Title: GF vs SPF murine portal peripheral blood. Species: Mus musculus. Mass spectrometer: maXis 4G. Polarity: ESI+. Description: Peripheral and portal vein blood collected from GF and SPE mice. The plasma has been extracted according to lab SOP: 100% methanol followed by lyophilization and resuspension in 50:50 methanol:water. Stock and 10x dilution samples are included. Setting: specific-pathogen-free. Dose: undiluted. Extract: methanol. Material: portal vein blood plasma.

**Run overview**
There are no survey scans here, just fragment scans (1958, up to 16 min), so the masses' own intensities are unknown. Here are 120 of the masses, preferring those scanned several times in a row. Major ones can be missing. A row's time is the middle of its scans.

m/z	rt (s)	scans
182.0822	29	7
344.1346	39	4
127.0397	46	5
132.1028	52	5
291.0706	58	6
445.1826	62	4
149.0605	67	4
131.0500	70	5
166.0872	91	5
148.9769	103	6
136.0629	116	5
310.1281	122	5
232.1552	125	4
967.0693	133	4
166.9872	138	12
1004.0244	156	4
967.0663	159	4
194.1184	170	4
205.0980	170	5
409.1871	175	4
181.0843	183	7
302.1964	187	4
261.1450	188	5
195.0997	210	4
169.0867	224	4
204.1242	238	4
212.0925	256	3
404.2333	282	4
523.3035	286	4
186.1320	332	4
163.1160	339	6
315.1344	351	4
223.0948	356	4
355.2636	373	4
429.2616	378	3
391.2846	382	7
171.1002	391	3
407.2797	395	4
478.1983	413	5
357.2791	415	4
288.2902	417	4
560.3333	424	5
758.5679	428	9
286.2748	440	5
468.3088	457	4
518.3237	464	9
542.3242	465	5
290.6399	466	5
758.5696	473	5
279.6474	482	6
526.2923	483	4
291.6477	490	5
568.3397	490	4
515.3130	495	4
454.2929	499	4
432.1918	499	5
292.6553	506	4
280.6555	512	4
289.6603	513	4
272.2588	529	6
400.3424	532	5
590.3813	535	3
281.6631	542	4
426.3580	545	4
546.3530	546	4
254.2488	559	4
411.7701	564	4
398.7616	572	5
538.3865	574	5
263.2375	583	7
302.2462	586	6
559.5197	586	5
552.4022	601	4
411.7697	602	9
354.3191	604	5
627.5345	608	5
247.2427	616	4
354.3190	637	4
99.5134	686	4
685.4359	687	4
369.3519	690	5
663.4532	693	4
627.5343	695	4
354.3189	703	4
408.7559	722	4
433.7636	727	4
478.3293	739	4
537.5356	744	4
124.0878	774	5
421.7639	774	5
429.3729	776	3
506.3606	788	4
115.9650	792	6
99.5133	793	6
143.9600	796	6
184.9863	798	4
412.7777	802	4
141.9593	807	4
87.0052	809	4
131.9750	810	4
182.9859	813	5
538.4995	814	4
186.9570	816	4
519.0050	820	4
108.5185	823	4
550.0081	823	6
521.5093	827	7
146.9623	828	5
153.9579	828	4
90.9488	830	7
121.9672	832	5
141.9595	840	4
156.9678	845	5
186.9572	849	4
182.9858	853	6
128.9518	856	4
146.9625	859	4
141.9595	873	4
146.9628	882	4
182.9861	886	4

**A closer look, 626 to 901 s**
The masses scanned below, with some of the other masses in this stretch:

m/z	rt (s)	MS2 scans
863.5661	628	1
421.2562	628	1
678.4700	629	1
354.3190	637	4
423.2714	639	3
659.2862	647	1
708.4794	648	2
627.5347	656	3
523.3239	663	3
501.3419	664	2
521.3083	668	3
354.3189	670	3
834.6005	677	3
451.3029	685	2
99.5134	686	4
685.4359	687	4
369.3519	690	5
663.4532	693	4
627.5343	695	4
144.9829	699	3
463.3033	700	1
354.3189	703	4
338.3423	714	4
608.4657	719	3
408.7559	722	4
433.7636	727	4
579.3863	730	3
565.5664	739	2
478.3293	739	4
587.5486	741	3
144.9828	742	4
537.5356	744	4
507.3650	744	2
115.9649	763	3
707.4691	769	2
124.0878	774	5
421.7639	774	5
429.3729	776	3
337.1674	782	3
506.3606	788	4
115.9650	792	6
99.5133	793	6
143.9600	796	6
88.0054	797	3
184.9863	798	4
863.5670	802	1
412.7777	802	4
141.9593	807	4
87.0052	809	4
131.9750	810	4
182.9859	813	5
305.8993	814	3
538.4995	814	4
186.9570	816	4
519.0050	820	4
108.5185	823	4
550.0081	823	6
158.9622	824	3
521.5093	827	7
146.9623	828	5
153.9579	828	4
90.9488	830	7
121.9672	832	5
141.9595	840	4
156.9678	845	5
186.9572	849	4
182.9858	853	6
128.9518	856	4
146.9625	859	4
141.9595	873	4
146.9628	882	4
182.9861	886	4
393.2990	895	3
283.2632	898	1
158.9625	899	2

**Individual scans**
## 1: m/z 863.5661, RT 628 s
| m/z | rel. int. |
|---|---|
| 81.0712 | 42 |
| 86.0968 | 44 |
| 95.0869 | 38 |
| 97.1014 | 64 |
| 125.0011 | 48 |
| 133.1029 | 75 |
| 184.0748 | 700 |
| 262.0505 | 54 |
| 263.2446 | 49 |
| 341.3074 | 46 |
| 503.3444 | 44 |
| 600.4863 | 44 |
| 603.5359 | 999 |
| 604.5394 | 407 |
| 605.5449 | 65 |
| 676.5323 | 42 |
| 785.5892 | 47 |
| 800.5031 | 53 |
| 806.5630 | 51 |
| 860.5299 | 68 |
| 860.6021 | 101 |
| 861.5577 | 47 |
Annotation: Small ions: 133.1029 C10H13+, 97.1014 C7H13+. No confident formula. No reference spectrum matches.

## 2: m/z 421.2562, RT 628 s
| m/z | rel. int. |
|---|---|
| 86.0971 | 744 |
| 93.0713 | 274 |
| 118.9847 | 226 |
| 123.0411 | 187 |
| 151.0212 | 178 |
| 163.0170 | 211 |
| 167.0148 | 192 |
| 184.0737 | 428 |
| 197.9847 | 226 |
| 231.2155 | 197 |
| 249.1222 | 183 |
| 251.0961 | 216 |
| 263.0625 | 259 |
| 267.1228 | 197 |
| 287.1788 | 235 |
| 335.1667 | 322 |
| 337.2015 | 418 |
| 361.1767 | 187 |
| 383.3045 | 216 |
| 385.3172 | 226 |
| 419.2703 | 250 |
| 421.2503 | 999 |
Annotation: Small ions: 93.0713 C7H9+, 86.0971 C5H12N+. No confident formula. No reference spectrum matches.

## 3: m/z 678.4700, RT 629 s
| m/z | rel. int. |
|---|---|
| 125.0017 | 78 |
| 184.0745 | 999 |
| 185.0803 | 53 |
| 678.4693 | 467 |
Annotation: Composition C35H69NO9P+; not identified further. (p = 0.98).
Assigned peaks: 184.0745 = C5H15NO4P+; 678.4693 = C35H69NO9P+ precursor

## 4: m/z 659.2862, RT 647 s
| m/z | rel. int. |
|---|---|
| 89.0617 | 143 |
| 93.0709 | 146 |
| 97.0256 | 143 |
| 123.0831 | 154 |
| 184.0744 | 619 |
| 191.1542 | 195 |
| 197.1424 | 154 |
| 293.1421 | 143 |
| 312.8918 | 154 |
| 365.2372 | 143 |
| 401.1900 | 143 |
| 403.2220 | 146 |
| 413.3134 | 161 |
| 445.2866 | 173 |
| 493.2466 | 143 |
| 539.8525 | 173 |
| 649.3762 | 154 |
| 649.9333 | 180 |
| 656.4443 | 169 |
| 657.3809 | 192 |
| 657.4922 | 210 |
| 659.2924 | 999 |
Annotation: Small ions: 93.0709 C7H9+. No confident formula. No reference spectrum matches.

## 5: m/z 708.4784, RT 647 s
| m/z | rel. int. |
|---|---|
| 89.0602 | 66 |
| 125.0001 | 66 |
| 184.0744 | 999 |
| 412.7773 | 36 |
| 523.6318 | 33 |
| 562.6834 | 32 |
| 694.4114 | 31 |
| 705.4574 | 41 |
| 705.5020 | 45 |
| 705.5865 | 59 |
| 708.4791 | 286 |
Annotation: Tentatively the lipid PC 28:1;O2 (C36H71NO10P, [M]+). (p = 0.56).
Assigned peaks: 125.0001 = C2H6O4P+; 184.0744 = C5H15NO4P+; 708.4791 = C36H71NO10P+ precursor

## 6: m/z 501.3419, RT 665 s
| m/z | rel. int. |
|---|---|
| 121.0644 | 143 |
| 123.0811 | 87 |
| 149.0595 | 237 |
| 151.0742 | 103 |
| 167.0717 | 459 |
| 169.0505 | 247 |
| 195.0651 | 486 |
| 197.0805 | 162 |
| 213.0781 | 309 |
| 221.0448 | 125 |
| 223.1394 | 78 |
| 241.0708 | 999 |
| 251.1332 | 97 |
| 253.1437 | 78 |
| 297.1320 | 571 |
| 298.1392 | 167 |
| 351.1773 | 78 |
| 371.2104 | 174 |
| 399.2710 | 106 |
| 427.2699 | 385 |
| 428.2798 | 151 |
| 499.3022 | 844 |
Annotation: Likely formula C27H48O8 ([M+H]+, ion C27H49O8+). (p = 0.94).
Assigned peaks: 123.0811 = C8H11O+; 167.0717 = C9H11O3+; 169.0505 = C8H9O4+; 213.0781 = C10H13O5+; 221.0448 = C11H9O5+; 241.0708 = C11H13O6+; 253.1437 = C14H21O4+; 371.2104 = C19H31O7+; 427.2699 = C23H39O7+ (loss of C4H10O); 428.2798 = C23H40O7+•

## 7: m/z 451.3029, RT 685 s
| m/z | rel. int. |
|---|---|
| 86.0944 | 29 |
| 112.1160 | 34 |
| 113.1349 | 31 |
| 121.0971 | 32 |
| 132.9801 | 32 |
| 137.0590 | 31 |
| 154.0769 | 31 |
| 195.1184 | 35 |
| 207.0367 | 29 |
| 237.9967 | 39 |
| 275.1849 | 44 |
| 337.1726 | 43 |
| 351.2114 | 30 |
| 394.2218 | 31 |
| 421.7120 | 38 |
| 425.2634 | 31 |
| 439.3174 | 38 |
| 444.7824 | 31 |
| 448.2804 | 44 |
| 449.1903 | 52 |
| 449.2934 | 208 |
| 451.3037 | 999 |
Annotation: Small ions: 121.0971 C4H13N2O2+. No confident formula. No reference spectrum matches.

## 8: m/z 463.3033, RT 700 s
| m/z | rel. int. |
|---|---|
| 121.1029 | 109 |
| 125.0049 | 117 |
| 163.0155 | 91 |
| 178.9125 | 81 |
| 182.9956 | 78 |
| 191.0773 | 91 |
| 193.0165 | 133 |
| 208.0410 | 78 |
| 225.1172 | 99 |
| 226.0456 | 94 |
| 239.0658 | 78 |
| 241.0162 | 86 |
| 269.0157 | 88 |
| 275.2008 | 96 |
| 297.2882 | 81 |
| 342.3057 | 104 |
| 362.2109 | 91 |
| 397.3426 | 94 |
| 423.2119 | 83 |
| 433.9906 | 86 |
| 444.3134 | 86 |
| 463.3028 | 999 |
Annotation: Ion formula probably C25H44NaO6+.

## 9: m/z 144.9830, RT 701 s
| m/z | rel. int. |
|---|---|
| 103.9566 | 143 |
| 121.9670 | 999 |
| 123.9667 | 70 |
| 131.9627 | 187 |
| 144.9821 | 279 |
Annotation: Ion formula probably C5H2N2NaS+. The call may need more than this one scan. Much of the strong signal is not assigned to this ion.

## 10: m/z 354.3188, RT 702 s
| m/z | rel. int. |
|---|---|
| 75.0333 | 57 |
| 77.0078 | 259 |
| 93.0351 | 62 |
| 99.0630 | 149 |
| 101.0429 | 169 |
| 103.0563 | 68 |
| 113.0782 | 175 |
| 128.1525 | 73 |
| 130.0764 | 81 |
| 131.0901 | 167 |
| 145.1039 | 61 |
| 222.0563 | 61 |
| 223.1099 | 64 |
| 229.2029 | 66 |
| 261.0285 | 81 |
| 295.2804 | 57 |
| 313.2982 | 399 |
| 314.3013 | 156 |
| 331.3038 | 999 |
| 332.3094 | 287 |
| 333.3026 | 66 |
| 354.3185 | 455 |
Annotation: Small ions: 93.0351 C6H5O+. No confident formula. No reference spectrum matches.

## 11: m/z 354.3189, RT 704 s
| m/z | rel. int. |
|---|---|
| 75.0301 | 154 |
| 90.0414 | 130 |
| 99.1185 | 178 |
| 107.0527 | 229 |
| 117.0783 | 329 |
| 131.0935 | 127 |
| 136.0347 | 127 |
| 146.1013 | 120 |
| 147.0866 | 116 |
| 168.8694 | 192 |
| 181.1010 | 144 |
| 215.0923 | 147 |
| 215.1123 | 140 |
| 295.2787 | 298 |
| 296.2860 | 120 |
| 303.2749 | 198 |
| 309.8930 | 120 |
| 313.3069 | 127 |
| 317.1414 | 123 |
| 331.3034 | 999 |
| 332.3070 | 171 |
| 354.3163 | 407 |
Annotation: Small ions: 99.1185 C7H15+. No confident formula. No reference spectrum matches.

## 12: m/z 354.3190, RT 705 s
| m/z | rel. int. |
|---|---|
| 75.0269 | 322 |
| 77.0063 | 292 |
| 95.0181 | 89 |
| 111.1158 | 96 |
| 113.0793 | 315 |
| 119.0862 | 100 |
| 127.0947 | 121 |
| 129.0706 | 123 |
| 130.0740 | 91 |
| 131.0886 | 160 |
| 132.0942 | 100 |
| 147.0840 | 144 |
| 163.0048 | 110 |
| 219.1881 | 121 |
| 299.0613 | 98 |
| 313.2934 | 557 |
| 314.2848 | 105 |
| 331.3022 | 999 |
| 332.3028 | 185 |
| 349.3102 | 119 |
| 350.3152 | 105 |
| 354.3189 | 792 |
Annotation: Small ions: 129.0706 C10H9+, 119.0862 C9H11+. No confident formula. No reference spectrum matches.

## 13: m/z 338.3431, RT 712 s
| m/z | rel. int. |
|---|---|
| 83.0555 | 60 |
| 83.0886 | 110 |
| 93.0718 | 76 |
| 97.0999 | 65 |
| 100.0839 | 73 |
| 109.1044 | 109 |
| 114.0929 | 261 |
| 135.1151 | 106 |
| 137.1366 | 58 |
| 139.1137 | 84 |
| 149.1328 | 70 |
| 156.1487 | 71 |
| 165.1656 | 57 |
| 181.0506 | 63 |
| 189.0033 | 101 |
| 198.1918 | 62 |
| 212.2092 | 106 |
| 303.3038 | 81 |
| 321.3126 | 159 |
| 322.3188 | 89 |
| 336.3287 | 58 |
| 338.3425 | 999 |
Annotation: Probably FA 22:1 amide, C22H43NO, as [M+H]+.

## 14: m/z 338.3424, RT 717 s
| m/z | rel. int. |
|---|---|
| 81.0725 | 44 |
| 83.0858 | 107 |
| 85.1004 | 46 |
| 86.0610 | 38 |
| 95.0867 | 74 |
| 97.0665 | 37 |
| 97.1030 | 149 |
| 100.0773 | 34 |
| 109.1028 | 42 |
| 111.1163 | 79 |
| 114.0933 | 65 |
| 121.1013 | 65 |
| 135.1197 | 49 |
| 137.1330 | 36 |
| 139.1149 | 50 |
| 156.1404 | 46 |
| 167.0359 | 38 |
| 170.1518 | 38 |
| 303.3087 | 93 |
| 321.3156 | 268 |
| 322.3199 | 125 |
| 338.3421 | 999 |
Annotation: Composition C22H44NO+; not identified further. This scan alone may not settle the call.

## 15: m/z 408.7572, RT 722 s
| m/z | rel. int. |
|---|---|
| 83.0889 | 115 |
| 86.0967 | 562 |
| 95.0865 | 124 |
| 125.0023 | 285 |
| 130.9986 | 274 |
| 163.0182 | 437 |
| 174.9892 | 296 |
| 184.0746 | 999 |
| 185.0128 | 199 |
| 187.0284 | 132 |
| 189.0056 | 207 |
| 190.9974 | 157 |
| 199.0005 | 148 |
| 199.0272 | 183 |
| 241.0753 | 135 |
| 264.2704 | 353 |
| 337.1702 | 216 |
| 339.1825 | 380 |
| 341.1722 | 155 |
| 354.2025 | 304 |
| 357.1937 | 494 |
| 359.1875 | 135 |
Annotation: Small ions: 95.0865 C7H11+, 86.0967 C5H12N+. No confident formula. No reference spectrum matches.

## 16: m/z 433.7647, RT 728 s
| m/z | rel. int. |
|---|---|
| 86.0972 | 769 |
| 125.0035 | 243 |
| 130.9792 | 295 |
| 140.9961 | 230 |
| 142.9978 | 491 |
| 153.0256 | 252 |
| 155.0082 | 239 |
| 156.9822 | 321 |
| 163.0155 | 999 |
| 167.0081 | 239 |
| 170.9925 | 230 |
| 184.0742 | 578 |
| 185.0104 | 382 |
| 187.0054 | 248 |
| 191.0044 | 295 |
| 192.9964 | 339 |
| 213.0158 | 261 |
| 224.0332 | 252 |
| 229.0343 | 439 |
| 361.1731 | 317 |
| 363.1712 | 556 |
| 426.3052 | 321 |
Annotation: Small ions: 142.9978 C5H3O5+, 86.0972 C5H12N+. No confident formula. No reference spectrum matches.

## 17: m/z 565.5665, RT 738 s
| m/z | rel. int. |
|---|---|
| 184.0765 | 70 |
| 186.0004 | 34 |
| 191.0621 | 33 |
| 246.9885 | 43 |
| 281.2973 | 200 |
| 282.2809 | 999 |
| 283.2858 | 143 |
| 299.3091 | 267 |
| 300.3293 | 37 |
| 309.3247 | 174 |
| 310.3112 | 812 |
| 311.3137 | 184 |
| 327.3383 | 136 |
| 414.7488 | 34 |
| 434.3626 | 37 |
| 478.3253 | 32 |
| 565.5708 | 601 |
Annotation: Likely N-[2-(hexadecanoylamino)ethyl]octadecanamide, CCCCCCCCCCCCCCCCCC(=O)NCCNC(=O)CCCCCCCCCCCCCCC or a close isomer (C36H72N2O2, [M+H]+). (p = 0.72).
Assigned peaks: 281.2973 = C18H37N2+; 282.2809 = C18H36NO+; 299.3091 = C18H39N2O+; 310.3112 = C20H40NO+; 327.3383 = C20H43N2O+; 565.5708 = C36H73N2O2+ precursor

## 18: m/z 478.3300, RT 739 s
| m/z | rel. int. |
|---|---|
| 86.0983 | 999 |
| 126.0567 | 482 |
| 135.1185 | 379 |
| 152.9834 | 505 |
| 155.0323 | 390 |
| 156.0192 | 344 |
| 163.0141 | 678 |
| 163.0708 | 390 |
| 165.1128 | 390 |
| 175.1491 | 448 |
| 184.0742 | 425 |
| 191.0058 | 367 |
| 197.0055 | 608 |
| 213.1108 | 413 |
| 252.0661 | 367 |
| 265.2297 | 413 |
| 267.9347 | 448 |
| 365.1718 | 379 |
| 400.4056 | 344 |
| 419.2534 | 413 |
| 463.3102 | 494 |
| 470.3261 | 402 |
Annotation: Ion formula probably C24H49NO6P+.

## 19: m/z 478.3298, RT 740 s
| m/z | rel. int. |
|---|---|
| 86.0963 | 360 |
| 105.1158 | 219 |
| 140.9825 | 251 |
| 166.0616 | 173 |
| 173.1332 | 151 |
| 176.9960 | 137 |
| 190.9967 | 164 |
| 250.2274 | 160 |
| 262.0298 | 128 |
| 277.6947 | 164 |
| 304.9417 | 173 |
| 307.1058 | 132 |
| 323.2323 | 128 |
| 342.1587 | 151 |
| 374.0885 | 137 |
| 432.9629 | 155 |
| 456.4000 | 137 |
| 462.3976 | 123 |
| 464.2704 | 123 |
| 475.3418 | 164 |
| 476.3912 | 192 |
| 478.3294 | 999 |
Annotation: Ion formula probably C24H49NO6P+.

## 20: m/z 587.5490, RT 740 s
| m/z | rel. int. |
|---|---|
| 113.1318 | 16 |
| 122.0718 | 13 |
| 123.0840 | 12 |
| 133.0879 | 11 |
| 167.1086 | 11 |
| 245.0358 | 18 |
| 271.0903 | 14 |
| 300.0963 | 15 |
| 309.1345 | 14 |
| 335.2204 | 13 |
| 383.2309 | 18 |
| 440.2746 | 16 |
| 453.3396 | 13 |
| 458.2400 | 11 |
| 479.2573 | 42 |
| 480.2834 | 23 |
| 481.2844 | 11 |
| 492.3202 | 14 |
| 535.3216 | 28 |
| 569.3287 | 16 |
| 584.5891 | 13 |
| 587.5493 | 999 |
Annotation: Appears at about the same time as scan 17, and together they fit one molecule, C36H72N2O2, as [M+H]+ there and [M+Na]+ here. That would make the ion C36H72N2NaO2+.

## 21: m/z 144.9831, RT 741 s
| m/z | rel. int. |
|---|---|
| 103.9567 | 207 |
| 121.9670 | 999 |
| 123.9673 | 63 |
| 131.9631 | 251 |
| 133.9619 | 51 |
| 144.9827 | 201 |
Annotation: Reads as inorganic or metal-containing ion. (p = 0.80)

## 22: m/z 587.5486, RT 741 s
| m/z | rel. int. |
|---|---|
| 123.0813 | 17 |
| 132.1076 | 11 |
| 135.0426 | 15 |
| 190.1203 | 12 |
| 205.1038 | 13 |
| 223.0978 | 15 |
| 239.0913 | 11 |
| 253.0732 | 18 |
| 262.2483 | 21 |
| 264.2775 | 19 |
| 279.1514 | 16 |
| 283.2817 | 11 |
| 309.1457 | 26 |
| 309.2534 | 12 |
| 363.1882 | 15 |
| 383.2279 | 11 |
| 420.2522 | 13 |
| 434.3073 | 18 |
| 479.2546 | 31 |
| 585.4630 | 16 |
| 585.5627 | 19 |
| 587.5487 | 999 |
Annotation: Elutes with scan 17, and the two masses fit one molecule, C36H72N2O2, as [M+H]+ there and [M+Na]+ here. The ion is then C36H72N2NaO2+.

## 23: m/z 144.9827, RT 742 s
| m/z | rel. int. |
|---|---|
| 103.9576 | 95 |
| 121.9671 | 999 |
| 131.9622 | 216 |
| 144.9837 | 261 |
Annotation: Reads as inorganic or metal-containing ion. (p = 0.80)

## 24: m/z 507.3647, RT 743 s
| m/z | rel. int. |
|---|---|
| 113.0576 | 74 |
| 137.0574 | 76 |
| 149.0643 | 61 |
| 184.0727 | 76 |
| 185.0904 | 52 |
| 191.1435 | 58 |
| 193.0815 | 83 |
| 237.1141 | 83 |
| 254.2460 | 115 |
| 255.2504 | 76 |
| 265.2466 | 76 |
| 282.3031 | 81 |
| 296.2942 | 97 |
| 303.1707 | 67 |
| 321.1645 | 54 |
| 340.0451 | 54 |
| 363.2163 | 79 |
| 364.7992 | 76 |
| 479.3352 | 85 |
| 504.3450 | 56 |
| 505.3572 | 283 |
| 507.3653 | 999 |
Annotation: Neutral losses: C2H4 to 479.3352. No confident formula. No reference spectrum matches.

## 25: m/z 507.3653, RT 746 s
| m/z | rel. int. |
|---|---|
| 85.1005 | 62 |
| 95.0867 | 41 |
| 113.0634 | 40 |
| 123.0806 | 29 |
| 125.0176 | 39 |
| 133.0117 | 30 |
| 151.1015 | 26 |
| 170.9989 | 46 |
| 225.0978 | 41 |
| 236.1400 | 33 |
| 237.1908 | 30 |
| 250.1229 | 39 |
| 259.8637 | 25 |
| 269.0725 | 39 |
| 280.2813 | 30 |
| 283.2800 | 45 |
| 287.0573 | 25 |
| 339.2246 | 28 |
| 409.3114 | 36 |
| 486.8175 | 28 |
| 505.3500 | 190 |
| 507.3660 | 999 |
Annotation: Small ions: 95.0867 C7H11+. No confident formula. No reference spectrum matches.

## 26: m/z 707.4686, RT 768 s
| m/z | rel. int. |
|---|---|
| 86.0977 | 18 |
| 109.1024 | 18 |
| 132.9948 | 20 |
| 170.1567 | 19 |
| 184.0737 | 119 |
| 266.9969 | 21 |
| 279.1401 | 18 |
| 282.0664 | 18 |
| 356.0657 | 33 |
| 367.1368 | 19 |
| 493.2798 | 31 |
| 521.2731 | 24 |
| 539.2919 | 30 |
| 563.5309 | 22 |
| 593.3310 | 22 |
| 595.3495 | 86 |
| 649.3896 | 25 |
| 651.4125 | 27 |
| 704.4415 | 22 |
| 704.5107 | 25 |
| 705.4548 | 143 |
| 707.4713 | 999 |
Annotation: Neutral losses: C4H8 to 651.4125. Small ions: 109.1024 C8H13+, 86.0977 C5H12N+. No confident formula. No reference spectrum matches.

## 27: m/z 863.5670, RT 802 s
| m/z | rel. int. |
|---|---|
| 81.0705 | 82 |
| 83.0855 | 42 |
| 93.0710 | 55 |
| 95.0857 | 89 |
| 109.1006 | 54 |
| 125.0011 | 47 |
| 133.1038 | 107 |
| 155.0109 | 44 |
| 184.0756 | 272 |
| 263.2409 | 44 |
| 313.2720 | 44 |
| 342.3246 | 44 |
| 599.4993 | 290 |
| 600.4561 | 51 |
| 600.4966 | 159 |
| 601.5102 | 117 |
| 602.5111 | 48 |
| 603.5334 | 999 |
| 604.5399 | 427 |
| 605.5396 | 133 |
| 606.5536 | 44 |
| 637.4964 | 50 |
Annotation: Likely formula C45H83O13P ([M+H]+, ion C45H84O13P+). (p = 0.79).
Assigned peaks: 81.0705 = C6H9+; 83.0855 = C6H11+; 93.0710 = C7H9+; 95.0857 = C7H11+; 125.0011 = C2H6O4P+; 155.0109 = C3H8O5P+; 601.5102 = C35H69O7+

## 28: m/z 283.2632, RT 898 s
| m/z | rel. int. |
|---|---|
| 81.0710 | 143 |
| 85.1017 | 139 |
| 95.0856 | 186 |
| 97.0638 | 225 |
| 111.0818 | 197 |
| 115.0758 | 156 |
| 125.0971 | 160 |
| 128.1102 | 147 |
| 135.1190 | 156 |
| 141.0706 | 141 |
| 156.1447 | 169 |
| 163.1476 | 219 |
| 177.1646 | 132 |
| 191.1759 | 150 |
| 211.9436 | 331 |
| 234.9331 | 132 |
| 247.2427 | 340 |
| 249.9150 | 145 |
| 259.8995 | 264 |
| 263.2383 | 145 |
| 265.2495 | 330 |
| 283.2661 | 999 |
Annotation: Composition C18H35O2+; not identified further.

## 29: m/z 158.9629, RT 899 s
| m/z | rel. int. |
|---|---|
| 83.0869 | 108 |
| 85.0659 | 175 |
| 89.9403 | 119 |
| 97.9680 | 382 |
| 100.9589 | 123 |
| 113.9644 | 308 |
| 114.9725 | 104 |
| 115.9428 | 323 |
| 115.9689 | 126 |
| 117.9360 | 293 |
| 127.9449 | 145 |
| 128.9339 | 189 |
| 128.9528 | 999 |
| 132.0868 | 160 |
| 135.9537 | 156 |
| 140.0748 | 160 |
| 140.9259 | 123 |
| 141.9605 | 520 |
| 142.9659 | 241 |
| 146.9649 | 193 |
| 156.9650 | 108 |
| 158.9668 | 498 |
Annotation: Reads as salt cluster ion. This scan alone may not settle the call. (p = 0.74)

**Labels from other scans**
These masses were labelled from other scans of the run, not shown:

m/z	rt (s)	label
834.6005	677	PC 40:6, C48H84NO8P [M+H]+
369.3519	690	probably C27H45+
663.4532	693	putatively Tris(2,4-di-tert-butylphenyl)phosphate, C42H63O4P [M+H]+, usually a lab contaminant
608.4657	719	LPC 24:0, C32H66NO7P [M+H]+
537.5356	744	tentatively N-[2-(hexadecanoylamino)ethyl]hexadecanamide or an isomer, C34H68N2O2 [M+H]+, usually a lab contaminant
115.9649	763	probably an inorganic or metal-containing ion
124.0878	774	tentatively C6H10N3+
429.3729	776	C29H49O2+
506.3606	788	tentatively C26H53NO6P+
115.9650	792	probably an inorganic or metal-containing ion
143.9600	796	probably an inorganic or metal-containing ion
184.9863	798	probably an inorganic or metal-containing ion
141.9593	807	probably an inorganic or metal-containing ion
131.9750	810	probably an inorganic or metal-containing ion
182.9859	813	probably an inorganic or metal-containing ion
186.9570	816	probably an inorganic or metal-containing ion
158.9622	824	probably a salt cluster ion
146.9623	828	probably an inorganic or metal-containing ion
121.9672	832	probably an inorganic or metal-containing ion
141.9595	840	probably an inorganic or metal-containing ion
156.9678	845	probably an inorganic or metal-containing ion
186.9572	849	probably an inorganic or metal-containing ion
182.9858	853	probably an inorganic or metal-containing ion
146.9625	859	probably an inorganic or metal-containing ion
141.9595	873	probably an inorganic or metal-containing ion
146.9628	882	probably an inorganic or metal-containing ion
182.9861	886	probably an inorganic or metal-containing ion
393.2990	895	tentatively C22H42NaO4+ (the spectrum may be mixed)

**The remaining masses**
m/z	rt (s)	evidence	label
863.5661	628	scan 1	unassigned
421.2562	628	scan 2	unassigned
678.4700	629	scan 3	C35H69NO9P+
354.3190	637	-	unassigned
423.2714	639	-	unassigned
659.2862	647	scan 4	unassigned
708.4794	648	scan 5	tentatively PC 28:1;O2, C36H71NO10P [M]+
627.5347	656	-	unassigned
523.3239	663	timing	probably [M+Na]+ of the molecule that gives 501.3419 (C27H48O8)
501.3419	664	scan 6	probably C27H48O8 [M+H]+
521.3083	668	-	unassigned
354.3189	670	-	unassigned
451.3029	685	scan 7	unassigned
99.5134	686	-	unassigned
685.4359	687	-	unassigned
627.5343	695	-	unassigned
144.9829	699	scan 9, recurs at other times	tentatively C5H2N2NaS+ (the spectrum may be mixed) (perhaps background, or a peak's tail)
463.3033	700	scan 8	tentatively C25H44NaO6+
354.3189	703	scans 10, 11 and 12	unassigned
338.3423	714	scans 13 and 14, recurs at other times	likely FA 22:1 amide, C22H43NO [M+H]+, usually a lab contaminant (perhaps background, or a peak's tail)
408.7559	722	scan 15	unassigned
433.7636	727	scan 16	unassigned
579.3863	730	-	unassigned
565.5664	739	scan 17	likely N-[2-(hexadecanoylamino)ethyl]octadecanamide or an isomer, C36H72N2O2 [M+H]+, usually a lab contaminant
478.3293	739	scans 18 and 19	tentatively C24H49NO6P+
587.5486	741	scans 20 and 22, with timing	probably [M+Na]+ of the molecule that gives 565.5664 (likely N-[2-(hexadecanoylamino)ethyl]octadecanamide or an isomer), usually a lab contaminant
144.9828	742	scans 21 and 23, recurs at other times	probably an inorganic or metal-containing ion (perhaps background, or a peak's tail)
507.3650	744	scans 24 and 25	unassigned
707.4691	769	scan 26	unassigned
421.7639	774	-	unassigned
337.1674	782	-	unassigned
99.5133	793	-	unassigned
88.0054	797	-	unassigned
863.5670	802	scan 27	probably C45H83O13P [M+H]+
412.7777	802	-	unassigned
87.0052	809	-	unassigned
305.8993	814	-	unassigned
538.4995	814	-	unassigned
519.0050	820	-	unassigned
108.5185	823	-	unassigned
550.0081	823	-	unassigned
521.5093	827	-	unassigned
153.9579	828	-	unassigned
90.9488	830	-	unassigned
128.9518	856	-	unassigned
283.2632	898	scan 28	probably C18H35O2+
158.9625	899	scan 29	probably a salt cluster ion

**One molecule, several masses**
- At 664 s, 2 masses probably come from one molecule, C27H48O8: 501.3419 [M+H]+ and 523.3239 [M+Na]+.
- At 739 s, 2 masses probably come from one molecule, likely N-[2-(hexadecanoylamino)ethyl]octadecanamide or an isomer (C36H72N2O2), usually a lab contaminant: 565.5664 [M+H]+ and 587.5486 [M+Na]+.